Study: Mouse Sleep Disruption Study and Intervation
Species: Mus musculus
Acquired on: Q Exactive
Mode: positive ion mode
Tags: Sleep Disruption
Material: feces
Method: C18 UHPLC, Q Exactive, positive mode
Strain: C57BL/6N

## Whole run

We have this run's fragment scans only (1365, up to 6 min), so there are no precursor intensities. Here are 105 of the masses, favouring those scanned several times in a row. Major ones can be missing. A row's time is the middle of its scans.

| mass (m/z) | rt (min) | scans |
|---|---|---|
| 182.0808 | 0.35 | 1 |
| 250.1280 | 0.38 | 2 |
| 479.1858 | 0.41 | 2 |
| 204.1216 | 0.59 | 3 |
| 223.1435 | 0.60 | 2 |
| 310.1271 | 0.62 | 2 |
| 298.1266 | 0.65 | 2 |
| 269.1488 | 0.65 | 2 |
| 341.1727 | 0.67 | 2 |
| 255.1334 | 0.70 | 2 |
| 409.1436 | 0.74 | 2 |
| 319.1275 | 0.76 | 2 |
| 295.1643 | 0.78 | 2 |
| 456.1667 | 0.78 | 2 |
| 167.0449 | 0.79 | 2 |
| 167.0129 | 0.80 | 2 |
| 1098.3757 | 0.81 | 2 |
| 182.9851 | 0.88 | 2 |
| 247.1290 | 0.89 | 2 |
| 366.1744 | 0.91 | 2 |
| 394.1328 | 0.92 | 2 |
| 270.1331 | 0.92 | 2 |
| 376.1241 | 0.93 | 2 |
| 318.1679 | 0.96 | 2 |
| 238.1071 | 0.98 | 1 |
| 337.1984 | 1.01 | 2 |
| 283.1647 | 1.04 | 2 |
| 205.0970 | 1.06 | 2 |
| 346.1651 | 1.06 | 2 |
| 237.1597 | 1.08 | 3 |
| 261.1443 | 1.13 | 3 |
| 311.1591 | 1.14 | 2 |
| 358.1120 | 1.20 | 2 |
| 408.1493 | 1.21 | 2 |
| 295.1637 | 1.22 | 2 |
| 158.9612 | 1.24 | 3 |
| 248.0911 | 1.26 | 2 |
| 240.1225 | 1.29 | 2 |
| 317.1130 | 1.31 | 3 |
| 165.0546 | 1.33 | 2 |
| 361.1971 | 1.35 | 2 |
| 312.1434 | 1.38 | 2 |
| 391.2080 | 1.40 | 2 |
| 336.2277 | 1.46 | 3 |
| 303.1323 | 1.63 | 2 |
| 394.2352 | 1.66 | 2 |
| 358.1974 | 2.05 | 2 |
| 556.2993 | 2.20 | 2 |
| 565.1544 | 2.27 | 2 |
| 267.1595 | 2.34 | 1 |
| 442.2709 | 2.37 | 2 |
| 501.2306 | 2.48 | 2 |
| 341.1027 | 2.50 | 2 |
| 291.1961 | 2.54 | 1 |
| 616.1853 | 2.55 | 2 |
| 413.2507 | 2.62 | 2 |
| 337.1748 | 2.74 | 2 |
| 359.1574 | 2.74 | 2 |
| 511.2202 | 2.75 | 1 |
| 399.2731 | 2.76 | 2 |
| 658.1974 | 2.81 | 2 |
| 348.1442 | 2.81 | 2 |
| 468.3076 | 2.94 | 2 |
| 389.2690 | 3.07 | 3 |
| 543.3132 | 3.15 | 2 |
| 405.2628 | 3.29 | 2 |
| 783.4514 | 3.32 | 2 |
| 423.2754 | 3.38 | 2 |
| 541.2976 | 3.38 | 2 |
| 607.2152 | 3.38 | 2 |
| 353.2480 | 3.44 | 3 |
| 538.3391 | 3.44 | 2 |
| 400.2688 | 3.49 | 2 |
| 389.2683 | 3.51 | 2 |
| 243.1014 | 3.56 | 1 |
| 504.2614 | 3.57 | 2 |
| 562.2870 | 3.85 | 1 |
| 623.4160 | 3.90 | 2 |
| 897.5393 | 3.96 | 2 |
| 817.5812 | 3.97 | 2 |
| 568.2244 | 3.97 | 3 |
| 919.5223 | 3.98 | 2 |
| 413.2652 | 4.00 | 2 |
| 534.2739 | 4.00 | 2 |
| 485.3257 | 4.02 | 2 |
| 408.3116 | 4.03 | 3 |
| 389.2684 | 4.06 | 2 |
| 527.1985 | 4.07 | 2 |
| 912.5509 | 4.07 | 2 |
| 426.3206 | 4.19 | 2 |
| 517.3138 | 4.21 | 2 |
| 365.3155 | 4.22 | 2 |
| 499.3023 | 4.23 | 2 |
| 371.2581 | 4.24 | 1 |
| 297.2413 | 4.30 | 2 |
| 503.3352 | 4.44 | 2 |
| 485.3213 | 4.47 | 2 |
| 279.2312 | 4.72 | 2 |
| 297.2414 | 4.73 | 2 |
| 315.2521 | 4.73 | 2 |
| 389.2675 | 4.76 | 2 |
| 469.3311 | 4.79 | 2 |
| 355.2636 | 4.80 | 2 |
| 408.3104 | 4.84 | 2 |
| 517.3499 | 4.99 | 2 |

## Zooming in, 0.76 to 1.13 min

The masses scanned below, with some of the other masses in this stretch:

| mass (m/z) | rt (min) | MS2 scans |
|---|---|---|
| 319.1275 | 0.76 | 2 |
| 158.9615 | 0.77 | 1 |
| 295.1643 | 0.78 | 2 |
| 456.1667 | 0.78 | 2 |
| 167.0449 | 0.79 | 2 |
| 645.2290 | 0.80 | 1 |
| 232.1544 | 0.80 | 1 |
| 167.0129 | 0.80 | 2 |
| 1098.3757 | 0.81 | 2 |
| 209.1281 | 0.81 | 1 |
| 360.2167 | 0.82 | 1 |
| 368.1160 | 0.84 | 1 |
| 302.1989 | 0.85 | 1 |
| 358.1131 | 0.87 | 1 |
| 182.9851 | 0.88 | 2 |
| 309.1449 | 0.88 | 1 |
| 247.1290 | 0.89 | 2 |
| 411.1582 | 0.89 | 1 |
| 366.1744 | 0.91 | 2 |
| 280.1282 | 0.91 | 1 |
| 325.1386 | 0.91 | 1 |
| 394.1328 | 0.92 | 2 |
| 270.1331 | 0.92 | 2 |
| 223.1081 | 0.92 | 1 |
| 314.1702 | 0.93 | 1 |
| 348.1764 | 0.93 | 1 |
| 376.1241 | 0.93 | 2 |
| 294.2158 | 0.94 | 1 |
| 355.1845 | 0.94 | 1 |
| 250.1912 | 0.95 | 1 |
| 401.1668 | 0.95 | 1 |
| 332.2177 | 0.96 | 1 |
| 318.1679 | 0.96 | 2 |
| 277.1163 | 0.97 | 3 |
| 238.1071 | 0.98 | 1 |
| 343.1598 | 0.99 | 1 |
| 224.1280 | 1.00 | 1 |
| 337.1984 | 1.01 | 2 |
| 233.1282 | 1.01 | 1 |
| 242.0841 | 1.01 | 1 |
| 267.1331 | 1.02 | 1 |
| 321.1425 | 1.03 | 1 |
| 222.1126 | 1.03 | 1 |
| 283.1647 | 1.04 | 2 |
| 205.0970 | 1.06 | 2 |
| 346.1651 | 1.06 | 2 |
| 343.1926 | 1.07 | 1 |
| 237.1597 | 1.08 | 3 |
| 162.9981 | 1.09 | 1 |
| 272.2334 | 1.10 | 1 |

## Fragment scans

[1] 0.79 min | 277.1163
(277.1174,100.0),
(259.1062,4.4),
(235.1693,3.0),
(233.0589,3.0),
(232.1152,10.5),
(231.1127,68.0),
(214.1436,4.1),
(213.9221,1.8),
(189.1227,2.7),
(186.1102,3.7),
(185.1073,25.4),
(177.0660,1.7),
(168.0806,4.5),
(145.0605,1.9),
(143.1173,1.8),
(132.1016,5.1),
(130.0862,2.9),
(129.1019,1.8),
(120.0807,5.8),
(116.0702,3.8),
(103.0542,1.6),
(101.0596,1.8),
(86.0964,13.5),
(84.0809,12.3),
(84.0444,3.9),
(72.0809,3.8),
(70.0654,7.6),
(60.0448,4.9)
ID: Best ion formula, uncertain: C14H17N2O4+.
Assigned peaks:
  60.0448 C2H6NO+
  70.0654 C4H8N+
  72.0809 C4H10N+
  84.0444 C4H6NO+
  84.0809 C5H10N+
  86.0964 C5H12N+
  116.0702 C5H10NO2+
  120.0807 C8H10N+
  130.0862 C6H12NO2+
  168.0806 C12H10N+
  185.1073 C12H13N2+
  231.1127 C13H15N2O2+
  259.1062 C14H15N2O3+
  277.1174 C14H17N2O4+ (precursor)

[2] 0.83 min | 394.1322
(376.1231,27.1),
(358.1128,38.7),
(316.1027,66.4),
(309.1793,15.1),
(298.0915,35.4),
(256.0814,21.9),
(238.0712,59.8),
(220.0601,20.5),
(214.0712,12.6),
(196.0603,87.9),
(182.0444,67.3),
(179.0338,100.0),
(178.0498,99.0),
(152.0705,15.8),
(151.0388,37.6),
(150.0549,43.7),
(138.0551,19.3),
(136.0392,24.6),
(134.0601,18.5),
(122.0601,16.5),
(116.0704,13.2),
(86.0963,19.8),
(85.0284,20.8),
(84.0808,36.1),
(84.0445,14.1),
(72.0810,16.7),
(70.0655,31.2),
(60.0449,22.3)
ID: Ion C15H24NO11+, likely [M+H]+ of C15H23NO11; structure open.
Assigned peaks:
  60.0449 C2H6NO+
  70.0655 C4H8N+
  72.0810 C4H10N+
  84.0445 C4H6NO+
  84.0808 C5H10N+
  85.0284 C4H5O2+
  86.0963 C5H12N+
  116.0704 C5H10NO2+
  122.0601 C7H8NO+
  134.0601 C8H8NO+
  136.0392 C7H6NO2+
  138.0551 C7H8NO2+
  150.0549 C8H8NO2+
  151.0388 C8H7O3+
  152.0705 C8H10NO2+
  178.0498 C9H8NO3+
  179.0338 C9H7O4+
  182.0444 C8H8NO4+
  196.0603 C9H10NO4+
  214.0712 C9H12NO5+
  256.0814 C11H14NO6+
  298.0915 C13H16NO7+
  316.1027 C13H18NO8+
  358.1128 C15H20NO9+
  376.1231 C15H22NO10+
Ranked candidates for C15H23NO11 [M+H]+:
  24% CC(=O)NC1C(O)CC(O)(C(=O)O)OC1C(OC(C)=O)C(O)COC(C)=O
  7% CC(=O)NC1C(O)CC(O)(C(=O)O)OC1C(O)C(COC(C)=O)OC(C)=O
  4% CC(=O)NC(C(O)CC(=O)C(=O)O)C(O)C(OC(C)=O)C(O)COC(C)=O
  65% something else

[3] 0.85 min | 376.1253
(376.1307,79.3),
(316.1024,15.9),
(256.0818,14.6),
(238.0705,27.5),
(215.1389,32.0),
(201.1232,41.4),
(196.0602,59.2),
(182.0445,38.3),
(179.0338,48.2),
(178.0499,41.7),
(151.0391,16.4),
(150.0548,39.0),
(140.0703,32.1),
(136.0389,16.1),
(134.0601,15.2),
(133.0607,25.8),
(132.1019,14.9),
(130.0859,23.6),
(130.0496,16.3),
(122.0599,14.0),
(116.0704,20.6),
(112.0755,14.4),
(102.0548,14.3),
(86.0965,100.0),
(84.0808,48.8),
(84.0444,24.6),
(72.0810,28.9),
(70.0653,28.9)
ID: Elutes with scan 2, and the two masses fit one molecule, C15H23NO11, as [M+H]+ there and [M+H-H2O]+ here. From this scan alone: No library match. Formula: undetermined. Fragments with one fitting formula: 130.0496 C5H8NO3+, 116.0704 C5H10NO2+, 102.0548 C4H8NO2+, 86.0965 C5H12N+, 84.0808 C5H10N+, 84.0444 C4H6NO+, 72.0810 C4H10N+, 70.0653 C4H8N+.

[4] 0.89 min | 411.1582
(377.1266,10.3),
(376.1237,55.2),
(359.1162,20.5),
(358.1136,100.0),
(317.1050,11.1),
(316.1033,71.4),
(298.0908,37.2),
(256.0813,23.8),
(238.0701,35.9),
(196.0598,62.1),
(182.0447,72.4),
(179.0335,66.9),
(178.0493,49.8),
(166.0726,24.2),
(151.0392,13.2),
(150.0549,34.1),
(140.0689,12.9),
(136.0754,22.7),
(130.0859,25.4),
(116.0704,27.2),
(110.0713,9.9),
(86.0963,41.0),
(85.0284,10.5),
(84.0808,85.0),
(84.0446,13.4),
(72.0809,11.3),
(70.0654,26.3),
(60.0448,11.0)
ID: Appears at about the same time as scan 2, and the two masses fit one molecule, C15H23NO11, as [M+H]+ there and [M+NH4]+ here. Tentatively CC(=O)NC1C(O)CC(O)(C(=O)O)OC1C(OC(C)=O)C(O)COC(C)=O or a related isomer (C15H23NO11, [M+NH4]+).
Assigned peaks:
  60.0448 C2H6NO+
  70.0654 C4H8N+
  72.0809 C4H10N+
  84.0446 C4H6NO+
  84.0808 C5H10N+
  85.0284 C4H5O2+
  86.0963 C5H12N+
  116.0704 C5H10NO2+
  130.0859 C6H12NO2+
  136.0754 C8H10NO+
  150.0549 C8H8NO2+
  151.0392 C8H7O3+
  178.0493 C9H8NO3+
  179.0335 C9H7O4+
  182.0447 C8H8NO4+
  196.0598 C9H10NO4+
  298.0908 C13H16NO7+
  316.1033 C13H18NO8+
  358.1136 C15H20NO9+
  376.1237 C15H22NO10+
Ranked candidates for C15H23NO11 [M+NH4]+:
  19% CC(=O)NC1C(O)CC(O)(C(=O)O)OC1C(OC(C)=O)C(O)COC(C)=O
  7% CC(=O)NC1C(O)CC(O)(C(=O)O)OC1C(O)C(COC(C)=O)OC(C)=O
  6% CC(=O)NC(C(O)CC(=O)C(=O)O)C(O)C(OC(C)=O)C(O)COC(C)=O
  68% something else

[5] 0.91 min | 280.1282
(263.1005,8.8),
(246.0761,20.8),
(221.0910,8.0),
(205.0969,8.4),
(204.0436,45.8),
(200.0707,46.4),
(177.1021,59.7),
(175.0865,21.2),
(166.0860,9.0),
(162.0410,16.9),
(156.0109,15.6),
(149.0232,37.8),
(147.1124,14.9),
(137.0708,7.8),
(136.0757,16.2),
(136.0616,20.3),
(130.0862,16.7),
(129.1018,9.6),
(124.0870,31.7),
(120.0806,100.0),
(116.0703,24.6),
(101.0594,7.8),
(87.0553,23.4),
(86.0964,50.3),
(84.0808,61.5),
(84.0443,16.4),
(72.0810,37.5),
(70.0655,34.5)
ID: Ion C13H18N3O4+, likely [M+H]+ of C13H17N3O4; structure open. Likely class: Carboxylic acids and derivatives.
Assigned peaks:
  70.0655 C4H8N+
  72.0810 C4H10N+
  84.0443 C4H6NO+
  84.0808 C5H10N+
  86.0964 C5H12N+
  87.0553 C3H7N2O+
  101.0594 C5H9O2+
  116.0703 C5H10NO2+
  120.0806 C8H10N+
  124.0870 C6H10N3+
  129.1018 C6H13N2O+
  130.0862 C6H12NO2+
  136.0757 C8H10NO+
  137.0708 C7H9N2O+
  149.0232 C8H5O3+
  166.0860 C9H12NO2+
  175.0865 C10H11N2O+
  177.1021 C10H13N2O+
  200.0707 C12H10NO2+
  205.0969 C11H13N2O2+
  221.0910 C11H13N2O3+
Ranked candidates for C13H17N3O4 [M+H]+:
  12% asparaginyl-phenylalanine, NC(=O)CC(N)C(=O)NC(Cc1ccccc1)C(=O)O
  5% Gly-Phe-Gly, NCC(=O)NC(Cc1ccccc1)C(=O)NCC(=O)O
  83% something else

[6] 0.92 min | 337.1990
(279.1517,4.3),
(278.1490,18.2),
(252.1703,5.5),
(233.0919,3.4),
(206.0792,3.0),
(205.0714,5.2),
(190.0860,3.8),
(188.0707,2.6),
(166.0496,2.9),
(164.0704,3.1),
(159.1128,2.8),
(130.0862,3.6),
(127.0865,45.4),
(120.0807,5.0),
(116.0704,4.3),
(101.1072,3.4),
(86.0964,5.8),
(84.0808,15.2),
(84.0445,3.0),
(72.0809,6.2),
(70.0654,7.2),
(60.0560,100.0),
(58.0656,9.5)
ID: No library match. Formula: undetermined. Fragments with one fitting formula: 120.0807 C8H10N+, 86.0964 C5H12N+, 84.0808 C5H10N+, 72.0809 C4H10N+, 70.0654 C4H8N+, 58.0656 C3H8N+.

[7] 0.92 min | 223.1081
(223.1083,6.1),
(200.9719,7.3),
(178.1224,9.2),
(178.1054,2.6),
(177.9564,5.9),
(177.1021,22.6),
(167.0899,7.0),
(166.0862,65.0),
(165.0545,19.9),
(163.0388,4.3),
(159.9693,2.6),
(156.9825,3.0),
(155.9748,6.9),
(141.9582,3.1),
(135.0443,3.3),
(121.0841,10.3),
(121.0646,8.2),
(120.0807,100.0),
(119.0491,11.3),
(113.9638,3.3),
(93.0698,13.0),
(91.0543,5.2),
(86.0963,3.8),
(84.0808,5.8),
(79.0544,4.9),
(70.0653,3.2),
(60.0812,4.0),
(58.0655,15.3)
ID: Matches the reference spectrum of Glycyl-L-phenylalanine. Formula C11H14N2O3, ion [M+H]+, structure NCC(=O)NC(Cc1ccccc1)C(=O)O. A positional isomer or stereoisomer could give the same spectrum.
Assigned peaks:
  58.0655 C3H8N+
  60.0812 C3H10N+
  70.0653 C4H8N+
  79.0544 C6H7+ from *c1ccccc1
  84.0808 C5H10N+
  86.0963 C5H12N+
  91.0543 C7H7+ benzyl/tropylium
  93.0698 C7H9+ from *Cc1ccccc1
  119.0491 C8H7O+
  120.0807 C8H10N+ phenylalanine immonium
  121.0646 C8H9O+
  135.0443 C8H7O2+
  163.0388 C9H7O3+
  165.0545 C9H9O3+
  166.0862 C9H12NO2+ from *NC(Cc1ccccc1)C(=O)O
  177.1021 C10H13N2O+
  223.1083 C11H15N2O3+ (precursor)

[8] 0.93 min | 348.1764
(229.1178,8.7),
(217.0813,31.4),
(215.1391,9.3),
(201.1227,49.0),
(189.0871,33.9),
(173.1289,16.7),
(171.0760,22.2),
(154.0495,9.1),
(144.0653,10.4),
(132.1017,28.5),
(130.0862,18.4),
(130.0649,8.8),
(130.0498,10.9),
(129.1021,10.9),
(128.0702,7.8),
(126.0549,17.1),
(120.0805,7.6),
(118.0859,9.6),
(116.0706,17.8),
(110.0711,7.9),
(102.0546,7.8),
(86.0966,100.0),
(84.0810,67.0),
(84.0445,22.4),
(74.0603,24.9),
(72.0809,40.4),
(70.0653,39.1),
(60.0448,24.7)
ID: Ion C14H26N3O7+, likely [M+H]+ of C14H25N3O7; structure open.
Assigned peaks:
  60.0448 C2H6NO+
  70.0653 C4H8N+
  72.0809 C4H10N+
  74.0603 C3H8NO+
  84.0445 C4H6NO+
  84.0810 C5H10N+
  86.0966 C5H12N+
  102.0546 C4H8NO2+
  110.0711 C5H8N3+
  116.0706 C5H10NO2+
  118.0859 C5H12NO2+
  120.0805 C8H10N+
  126.0549 C6H8NO2+
  128.0702 C6H10NO2+
  129.1021 C6H13N2O+
  130.0498 C5H8NO3+
  130.0649 C9H8N+
  130.0862 C6H12NO2+
  132.1017 C6H14NO2+
  144.0653 C6H10NO3+
  154.0495 C7H8NO3+
  171.0760 C7H11N2O3+
  173.1289 C8H17N2O2+
  189.0871 C7H13N2O4+
  201.1227 C9H17N2O3+
  215.1391 C10H19N2O3+
  217.0813 C8H13N2O5+
  229.1178 C10H17N2O4+

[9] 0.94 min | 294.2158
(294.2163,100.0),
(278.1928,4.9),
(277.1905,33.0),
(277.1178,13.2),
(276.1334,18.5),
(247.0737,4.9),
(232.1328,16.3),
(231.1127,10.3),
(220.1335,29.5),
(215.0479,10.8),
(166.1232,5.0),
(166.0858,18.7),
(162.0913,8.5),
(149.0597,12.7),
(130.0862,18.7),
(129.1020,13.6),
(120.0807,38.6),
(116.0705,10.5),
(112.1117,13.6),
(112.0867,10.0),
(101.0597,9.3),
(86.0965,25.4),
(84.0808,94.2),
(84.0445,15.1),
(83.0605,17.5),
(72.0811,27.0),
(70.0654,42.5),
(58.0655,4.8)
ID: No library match. Ranked ion formulas (unconfirmed): C16H28N3O2+, score 0.85. If C16H28N3O2+: fragment formulas: 277.1905 C16H25N2O2+, 220.1335 C13H18NO2+, 166.1232 C10H16NO+, 166.0858 C9H12NO2+, 162.0913 C10H12NO+, 149.0597 C9H9O2+, 130.0862 C6H12NO2+, 129.1020 C6H13N2O+, 120.0807 C8H10N+, 116.0705 C5H10NO2+, 112.1117 C7H14N+, 112.0867 C5H10N3+, 101.0597 C5H9O2+, 86.0965 C5H12N+, 84.0808 C5H10N+, 84.0445 C4H6NO+, 83.0605 C4H7N2+, 72.0811 C4H10N+, 70.0654 C4H8N+, 58.0655 C3H8N+. Neutral losses: NH3 to 277.1905.

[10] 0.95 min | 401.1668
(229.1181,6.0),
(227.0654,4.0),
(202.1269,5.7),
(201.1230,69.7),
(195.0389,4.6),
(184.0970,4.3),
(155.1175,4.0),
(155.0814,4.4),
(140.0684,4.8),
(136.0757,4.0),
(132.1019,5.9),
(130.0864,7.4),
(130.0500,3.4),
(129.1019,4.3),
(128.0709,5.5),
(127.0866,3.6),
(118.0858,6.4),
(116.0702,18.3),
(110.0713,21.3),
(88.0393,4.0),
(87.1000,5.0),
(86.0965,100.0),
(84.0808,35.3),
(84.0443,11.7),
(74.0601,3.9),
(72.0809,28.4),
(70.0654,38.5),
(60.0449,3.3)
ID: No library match. Ranked ion formulas (unconfirmed): C16H25N4O8+, score 0.16. Fragments with one fitting formula: 130.0864 C6H12NO2+, 128.0709 C6H10NO2+, 118.0858 C5H12NO2+, 116.0702 C5H10NO2+, 86.0965 C5H12N+, 84.0808 C5H10N+, 84.0443 C4H6NO+, 72.0809 C4H10N+, 70.0654 C4H8N+.

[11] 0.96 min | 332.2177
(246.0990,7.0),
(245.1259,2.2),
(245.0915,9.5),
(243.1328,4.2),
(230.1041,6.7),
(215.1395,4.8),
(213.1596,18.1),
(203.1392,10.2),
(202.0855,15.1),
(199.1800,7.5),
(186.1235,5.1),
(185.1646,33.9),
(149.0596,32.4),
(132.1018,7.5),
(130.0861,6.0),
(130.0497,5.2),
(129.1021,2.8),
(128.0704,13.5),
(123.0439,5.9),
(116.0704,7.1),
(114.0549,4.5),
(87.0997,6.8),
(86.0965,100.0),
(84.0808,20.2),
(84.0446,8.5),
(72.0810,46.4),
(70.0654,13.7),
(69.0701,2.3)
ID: Ion C15H30N3O5+, likely [M+H]+ of C15H29N3O5; structure open.
Assigned peaks:
  70.0654 C4H8N+
  72.0810 C4H10N+
  84.0446 C4H6NO+
  84.0808 C5H10N+
  86.0965 C5H12N+
  114.0549 C5H8NO2+
  116.0704 C5H10NO2+
  123.0439 C7H7O2+
  128.0704 C6H10NO2+
  130.0497 C5H8NO3+
  130.0861 C6H12NO2+
  132.1018 C6H14NO2+
  149.0596 C9H9O2+
  185.1646 C10H21N2O+
  186.1235 C8H16N3O2+
  199.1800 C11H23N2O+
  203.1392 C9H19N2O3+
  213.1596 C11H21N2O2+
  215.1395 C10H19N2O3+
  243.1328 C11H19N2O4+

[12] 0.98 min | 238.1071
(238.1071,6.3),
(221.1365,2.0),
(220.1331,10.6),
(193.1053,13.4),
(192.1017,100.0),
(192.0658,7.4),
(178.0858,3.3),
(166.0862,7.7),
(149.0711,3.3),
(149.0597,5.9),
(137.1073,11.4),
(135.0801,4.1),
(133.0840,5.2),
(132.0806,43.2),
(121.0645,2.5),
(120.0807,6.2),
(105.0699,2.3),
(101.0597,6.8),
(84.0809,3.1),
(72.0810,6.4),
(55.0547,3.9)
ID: Ion C12H16NO4+, likely [M+H]+ of C12H15NO4; structure open. Likely class: Carboxylic acids and derivatives.
Assigned peaks:
  72.0810 C4H10N+
  101.0597 C5H9O2+
  120.0807 C8H10N+
  132.0806 C9H10N+
  135.0801 C9H11O+
  149.0597 C9H9O2+
  166.0862 C9H12NO2+
  192.0658 C10H10NO3+
  192.1017 C11H14NO2+
  238.1071 C12H16NO4+ (precursor)
Ranked candidates for C12H15NO4 [M+H]+:
  20% 2-(2-carboxyethylamino)-3-phenylpropanoic acid, O=C(O)CCNC(Cc1ccccc1)C(=O)O (in silico)
  3% 2-(2-phenylethylamino)butanedioic acid, O=C(O)CC(NCCc1ccccc1)C(=O)O
  77% something else

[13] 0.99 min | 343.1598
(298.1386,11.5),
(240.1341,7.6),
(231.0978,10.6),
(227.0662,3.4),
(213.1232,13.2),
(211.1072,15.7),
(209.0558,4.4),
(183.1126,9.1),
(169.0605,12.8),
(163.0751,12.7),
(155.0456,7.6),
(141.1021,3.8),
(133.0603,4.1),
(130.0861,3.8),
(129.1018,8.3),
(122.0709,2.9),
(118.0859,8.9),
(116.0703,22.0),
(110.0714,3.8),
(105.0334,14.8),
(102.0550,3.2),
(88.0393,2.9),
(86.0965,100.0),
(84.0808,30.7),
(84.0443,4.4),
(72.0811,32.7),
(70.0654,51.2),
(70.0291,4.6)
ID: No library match. Formula: undetermined. Neutral losses: CH3NO to 298.1386. Fragments with one fitting formula: 169.0605 C7H9N2O3+, 118.0859 C5H12NO2+, 116.0703 C5H10NO2+, 86.0965 C5H12N+, 84.0808 C5H10N+, 72.0811 C4H10N+, 70.0654 C4H8N+.

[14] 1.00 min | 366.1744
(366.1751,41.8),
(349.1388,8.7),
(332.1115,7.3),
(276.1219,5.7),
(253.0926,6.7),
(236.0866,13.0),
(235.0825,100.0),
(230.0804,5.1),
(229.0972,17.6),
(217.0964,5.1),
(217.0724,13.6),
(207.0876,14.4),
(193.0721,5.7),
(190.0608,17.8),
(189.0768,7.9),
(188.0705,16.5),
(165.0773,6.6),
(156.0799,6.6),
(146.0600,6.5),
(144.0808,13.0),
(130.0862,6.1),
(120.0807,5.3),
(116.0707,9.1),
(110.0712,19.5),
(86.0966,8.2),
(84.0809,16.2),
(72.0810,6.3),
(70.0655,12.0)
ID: The ion is C16H24N5O5+.
Assigned peaks:
  70.0655 C4H8N+
  72.0810 C4H10N+
  84.0809 C5H10N+
  86.0966 C5H12N+
  110.0712 C5H8N3+
  116.0707 C5H10NO2+
  120.0807 C8H10N+
  130.0862 C6H12NO2+
  144.0808 C10H10N+
  146.0600 C9H8NO+
  156.0799 C11H10N+
  165.0773 C7H9N4O+
  188.0705 C11H10NO2+
  190.0608 C9H8N3O2+
  193.0721 C8H9N4O2+
  207.0876 C9H11N4O2+
  217.0724 C10H9N4O2+
  217.0964 C12H13N2O2+
  229.0972 C13H13N2O2+
  230.0804 C13H12NO3+
  235.0825 C10H11N4O3+
  253.0926 C10H13N4O4+
  366.1751 C16H24N5O5+ (precursor)
Ranked candidates:
  5% CCC(C)C(NC(=O)C(Cc1cnc[nH]1)NC(=O)C(N)CC(=O)O)C(=O)O as [M+H-H2O]+
  5% C=C(NC=O)C(=O)NC(Cc1cnc[nH]1)C(=O)NC(CC(C)C)C(=O)O as [M+H]+ (in silico)
  90% something else

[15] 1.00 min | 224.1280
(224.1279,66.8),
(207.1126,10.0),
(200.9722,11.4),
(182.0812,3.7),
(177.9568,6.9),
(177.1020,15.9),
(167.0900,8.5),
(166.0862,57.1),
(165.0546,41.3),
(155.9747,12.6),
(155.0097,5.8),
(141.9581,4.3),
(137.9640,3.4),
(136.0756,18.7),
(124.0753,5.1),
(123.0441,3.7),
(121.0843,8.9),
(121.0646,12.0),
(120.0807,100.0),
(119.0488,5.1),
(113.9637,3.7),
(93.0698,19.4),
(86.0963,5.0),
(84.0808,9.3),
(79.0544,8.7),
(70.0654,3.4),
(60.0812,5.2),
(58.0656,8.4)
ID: The ion is C12H18NO3+. A better scan would help confirm this.
Assigned peaks:
  58.0656 C3H8N+
  60.0812 C3H10N+
  79.0544 C6H7+
  84.0808 C5H10N+
  86.0963 C5H12N+
  93.0698 C7H9+
  119.0488 C8H7O+
  120.0807 C8H10N+
  121.0646 C8H9O+
  124.0753 C7H10NO+
  136.0756 C8H10NO+
  165.0546 C9H9O3+
  166.0862 C9H12NO2+
  224.1279 C12H18NO3+ (precursor)

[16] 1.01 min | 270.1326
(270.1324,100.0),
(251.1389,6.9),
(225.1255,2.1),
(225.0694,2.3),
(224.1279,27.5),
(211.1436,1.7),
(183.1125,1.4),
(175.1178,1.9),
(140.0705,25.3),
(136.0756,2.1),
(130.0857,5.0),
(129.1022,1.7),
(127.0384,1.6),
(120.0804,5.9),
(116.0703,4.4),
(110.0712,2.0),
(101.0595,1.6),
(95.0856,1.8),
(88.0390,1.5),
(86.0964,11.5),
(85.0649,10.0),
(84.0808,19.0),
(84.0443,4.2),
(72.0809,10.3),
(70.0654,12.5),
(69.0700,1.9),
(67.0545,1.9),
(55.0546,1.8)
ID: Ion C13H20NO5+, likely [M+H]+ of C13H19NO5; structure open. A better scan would help confirm this.
Assigned peaks:
  55.0546 C4H7+
  67.0545 C5H7+
  69.0700 C5H9+
  70.0654 C4H8N+
  72.0809 C4H10N+
  84.0443 C4H6NO+
  84.0808 C5H10N+
  85.0649 C5H9O+
  86.0964 C5H12N+
  88.0390 C3H6NO2+
  95.0856 C7H11+
  101.0595 C5H9O2+
  116.0703 C5H10NO2+
  120.0804 C8H10N+
  127.0384 C6H7O3+
  130.0857 C6H12NO2+
  136.0756 C8H10NO+
  140.0705 C7H10NO2+
  224.1279 C12H18NO3+
  270.1324 C13H20NO5+ (precursor)

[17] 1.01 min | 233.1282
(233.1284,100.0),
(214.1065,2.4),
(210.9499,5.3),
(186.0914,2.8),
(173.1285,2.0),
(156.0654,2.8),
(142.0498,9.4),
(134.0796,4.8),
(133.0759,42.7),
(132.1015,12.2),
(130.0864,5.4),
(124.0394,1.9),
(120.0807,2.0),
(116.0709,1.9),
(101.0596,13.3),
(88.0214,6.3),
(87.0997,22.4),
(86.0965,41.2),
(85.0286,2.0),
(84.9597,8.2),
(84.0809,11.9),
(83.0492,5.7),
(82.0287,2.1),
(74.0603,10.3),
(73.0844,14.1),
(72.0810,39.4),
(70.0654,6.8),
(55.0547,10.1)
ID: Best ion formula, uncertain: C13H17N2O2+.
Assigned peaks:
  55.0547 C4H7+
  70.0654 C4H8N+
  72.0810 C4H10N+
  74.0603 C3H8NO+
  82.0287 C4H4NO+
  83.0492 C5H7O+
  84.0809 C5H10N+
  85.0286 C4H5O2+
  86.0965 C5H12N+
  101.0596 C5H9O2+
  116.0709 C5H10NO2+
  120.0807 C8H10N+
  124.0394 C6H6NO2+
  130.0864 C6H12NO2+
  133.0759 C8H9N2+
  186.0914 C12H12NO+
  233.1284 C13H17N2O2+ (precursor)

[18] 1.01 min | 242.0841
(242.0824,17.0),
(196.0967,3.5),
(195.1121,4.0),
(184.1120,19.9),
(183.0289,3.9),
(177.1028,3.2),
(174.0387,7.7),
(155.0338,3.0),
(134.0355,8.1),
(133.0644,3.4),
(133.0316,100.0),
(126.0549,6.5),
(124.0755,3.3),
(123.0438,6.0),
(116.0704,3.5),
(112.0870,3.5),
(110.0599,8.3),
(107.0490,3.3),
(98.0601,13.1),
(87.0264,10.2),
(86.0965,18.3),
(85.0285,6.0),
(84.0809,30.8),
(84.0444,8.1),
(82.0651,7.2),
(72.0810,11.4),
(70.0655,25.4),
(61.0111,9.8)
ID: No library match. Ranked ion formulas (unconfirmed): C11H16NO3S+, score 0.58. If right, neutral C11H15NO3S, [M+H]+. If C11H16NO3S+: fragments: 133.0316 C5H9O2S+, 126.0549 C6H8NO2+, 123.0438 C7H7O2+, 110.0599 C6H8NO+, 98.0601 C5H8NO+, 87.0264 C4H7S+, 86.0965 C5H12N+, 85.0285 C4H5O2+, 84.0809 C5H10N+, 84.0444 C4H6NO+, 82.0651 C5H8N+, 72.0810 C4H10N+, 70.0655 C4H8N+, 61.0111 C2H5S+.

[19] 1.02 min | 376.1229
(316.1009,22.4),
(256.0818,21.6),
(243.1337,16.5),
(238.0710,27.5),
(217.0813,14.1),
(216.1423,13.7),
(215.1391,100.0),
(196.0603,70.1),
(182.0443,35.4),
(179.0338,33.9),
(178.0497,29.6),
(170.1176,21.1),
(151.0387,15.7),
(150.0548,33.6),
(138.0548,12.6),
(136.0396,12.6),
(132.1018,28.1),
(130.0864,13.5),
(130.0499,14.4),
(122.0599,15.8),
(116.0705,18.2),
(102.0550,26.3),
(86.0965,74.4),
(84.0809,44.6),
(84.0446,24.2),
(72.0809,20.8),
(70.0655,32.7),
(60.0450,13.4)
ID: Elutes with scan 2, and together they fit one molecule, C15H23NO11, as [M+H]+ there and [M+H-H2O]+ here. So this ion is probably C15H22NO10+.
Assigned peaks:
  60.0450 C2H6NO+
  70.0655 C4H8N+
  72.0809 C4H10N+
  84.0446 C4H6NO+
  84.0809 C5H10N+
  86.0965 C5H12N+
  102.0550 C4H8NO2+
  116.0705 C5H10NO2+
  122.0599 C7H8NO+
  130.0499 C5H8NO3+
  130.0864 C6H12NO2+
  132.1018 C6H14NO2+
  136.0396 C7H6NO2+
  138.0548 C7H8NO2+
  150.0548 C8H8NO2+
  151.0387 C8H7O3+
  170.1176 C9H16NO2+
  178.0497 C9H8NO3+
  179.0338 C9H7O4+
  182.0443 C8H8NO4+
  196.0603 C9H10NO4+
  238.0710 C11H12NO5+
  256.0818 C11H14NO6+
  316.1009 C13H18NO8+
Ranked candidates:
  7% CC(=O)NC1C(O)CC(O)(C(=O)O)OC1C(OC(C)=O)C(O)COC(C)=O as [M+H-H2O]+
  6% CC(=O)NC1C(OC(C)=O)CC2(O)OC1C(C(O)COC(C)=O)OC2=O as [M+H]+
  4% CC(=O)NC1C(O)C=C(C(=O)O)OC1C(OC(C)=O)C(O)COC(C)=O as [M+H]+ (in silico)
  83% something else

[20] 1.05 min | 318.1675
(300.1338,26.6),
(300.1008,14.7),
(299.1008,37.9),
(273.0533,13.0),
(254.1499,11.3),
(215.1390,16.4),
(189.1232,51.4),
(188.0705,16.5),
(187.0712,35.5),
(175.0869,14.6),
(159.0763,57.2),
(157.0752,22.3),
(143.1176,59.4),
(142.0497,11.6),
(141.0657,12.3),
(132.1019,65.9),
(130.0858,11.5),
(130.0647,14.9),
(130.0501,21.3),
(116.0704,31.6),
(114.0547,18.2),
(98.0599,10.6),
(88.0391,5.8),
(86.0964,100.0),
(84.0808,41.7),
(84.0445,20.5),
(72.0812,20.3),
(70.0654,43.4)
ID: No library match. Formula: undetermined. Fragments with one fitting formula: 159.0763 C6H11N2O3+, 157.0752 C10H9N2+, 142.0497 C6H8NO3+, 141.0657 C6H9N2O2+, 130.0501 C5H8NO3+, 116.0704 C5H10NO2+, 114.0547 C5H8NO2+, 88.0391 C3H6NO2+, 86.0964 C5H12N+, 84.0808 C5H10N+, 84.0445 C4H6NO+, 72.0812 C4H10N+, 70.0654 C4H8N+.

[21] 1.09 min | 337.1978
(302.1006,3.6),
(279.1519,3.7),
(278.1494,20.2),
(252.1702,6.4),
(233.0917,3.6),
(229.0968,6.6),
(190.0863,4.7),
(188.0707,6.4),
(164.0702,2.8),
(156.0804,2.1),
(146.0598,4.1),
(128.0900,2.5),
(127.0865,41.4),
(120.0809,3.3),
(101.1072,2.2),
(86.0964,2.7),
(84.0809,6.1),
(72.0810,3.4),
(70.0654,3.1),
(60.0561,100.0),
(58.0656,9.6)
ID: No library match. Formula: undetermined. Fragments with one fitting formula: 84.0809 C5H10N+, 58.0656 C3H8N+.

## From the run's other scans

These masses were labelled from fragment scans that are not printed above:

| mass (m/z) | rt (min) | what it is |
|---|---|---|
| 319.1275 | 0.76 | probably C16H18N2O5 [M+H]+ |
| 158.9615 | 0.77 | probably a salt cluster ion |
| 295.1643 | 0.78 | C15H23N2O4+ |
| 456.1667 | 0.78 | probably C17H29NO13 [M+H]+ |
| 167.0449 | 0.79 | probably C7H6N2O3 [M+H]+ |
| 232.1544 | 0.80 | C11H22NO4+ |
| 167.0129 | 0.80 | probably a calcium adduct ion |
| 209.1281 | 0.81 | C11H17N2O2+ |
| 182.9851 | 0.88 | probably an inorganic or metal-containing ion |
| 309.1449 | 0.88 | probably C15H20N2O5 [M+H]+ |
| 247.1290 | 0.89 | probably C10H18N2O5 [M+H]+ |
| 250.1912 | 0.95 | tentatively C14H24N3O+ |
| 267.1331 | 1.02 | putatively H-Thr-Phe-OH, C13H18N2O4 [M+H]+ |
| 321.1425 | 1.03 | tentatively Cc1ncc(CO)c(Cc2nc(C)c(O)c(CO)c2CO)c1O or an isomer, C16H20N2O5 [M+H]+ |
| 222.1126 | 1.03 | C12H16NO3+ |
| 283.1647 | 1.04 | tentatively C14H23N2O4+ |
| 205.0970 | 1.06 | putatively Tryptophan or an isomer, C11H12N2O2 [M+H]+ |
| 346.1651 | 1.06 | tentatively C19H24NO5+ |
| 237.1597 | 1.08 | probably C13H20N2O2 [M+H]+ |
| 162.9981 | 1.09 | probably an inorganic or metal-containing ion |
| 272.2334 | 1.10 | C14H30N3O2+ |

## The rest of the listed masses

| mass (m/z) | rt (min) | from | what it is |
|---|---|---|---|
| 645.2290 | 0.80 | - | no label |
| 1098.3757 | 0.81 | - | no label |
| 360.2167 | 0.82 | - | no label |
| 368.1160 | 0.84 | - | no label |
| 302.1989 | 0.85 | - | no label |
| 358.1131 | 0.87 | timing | probably [M+H-2H2O]+ of the molecule that gives 411.1582 (C15H23NO11) |
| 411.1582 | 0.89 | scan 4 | tentatively CC(=O)NC1C(O)CC(O)(C(=O)O)OC1C(OC(C)=O)C(O)COC(C)=O or an isomer, C15H23NO11 [M+NH4]+ |
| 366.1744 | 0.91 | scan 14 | C16H24N5O5+ |
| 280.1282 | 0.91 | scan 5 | probably C13H17N3O4 [M+H]+ |
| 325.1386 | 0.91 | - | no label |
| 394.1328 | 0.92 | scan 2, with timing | probably [M+H]+ of the molecule that gives 411.1582 (C15H23NO11) |
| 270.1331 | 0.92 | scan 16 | probably C13H19NO5 [M+H]+ |
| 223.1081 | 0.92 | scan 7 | putatively Glycyl-L-phenylalanine, C11H14N2O3 [M+H]+ |
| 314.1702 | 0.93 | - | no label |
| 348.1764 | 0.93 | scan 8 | probably C14H25N3O7 [M+H]+ |
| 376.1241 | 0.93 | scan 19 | probably C15H21NO10 [M+H]+ |
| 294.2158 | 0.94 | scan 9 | no label |
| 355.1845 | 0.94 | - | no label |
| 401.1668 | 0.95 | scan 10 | no label |
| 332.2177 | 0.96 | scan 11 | probably C15H29N3O5 [M+H]+ |
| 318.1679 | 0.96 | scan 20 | no label |
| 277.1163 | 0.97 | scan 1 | tentatively C14H17N2O4+ |
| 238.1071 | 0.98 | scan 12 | probably C12H15NO4 [M+H]+ |
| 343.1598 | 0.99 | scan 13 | no label |
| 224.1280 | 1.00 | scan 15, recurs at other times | probably C12H18NO3+ (perhaps background, or a peak's tail) |
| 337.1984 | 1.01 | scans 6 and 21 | no label |
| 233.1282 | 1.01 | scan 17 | tentatively C13H17N2O2+ |
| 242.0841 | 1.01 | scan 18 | no label |
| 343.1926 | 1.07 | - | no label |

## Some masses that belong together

- At 0.89 min, 3 masses probably come from one molecule, tentatively CC(=O)NC1C(O)CC(O)(C(=O)O)OC1C(OC(C)=O)C(O)COC(C)=O or an isomer (C15H23NO11): 411.1582 [M+NH4]+, 394.1328 [M+H]+ and 358.1131 [M+H-2H2O]+.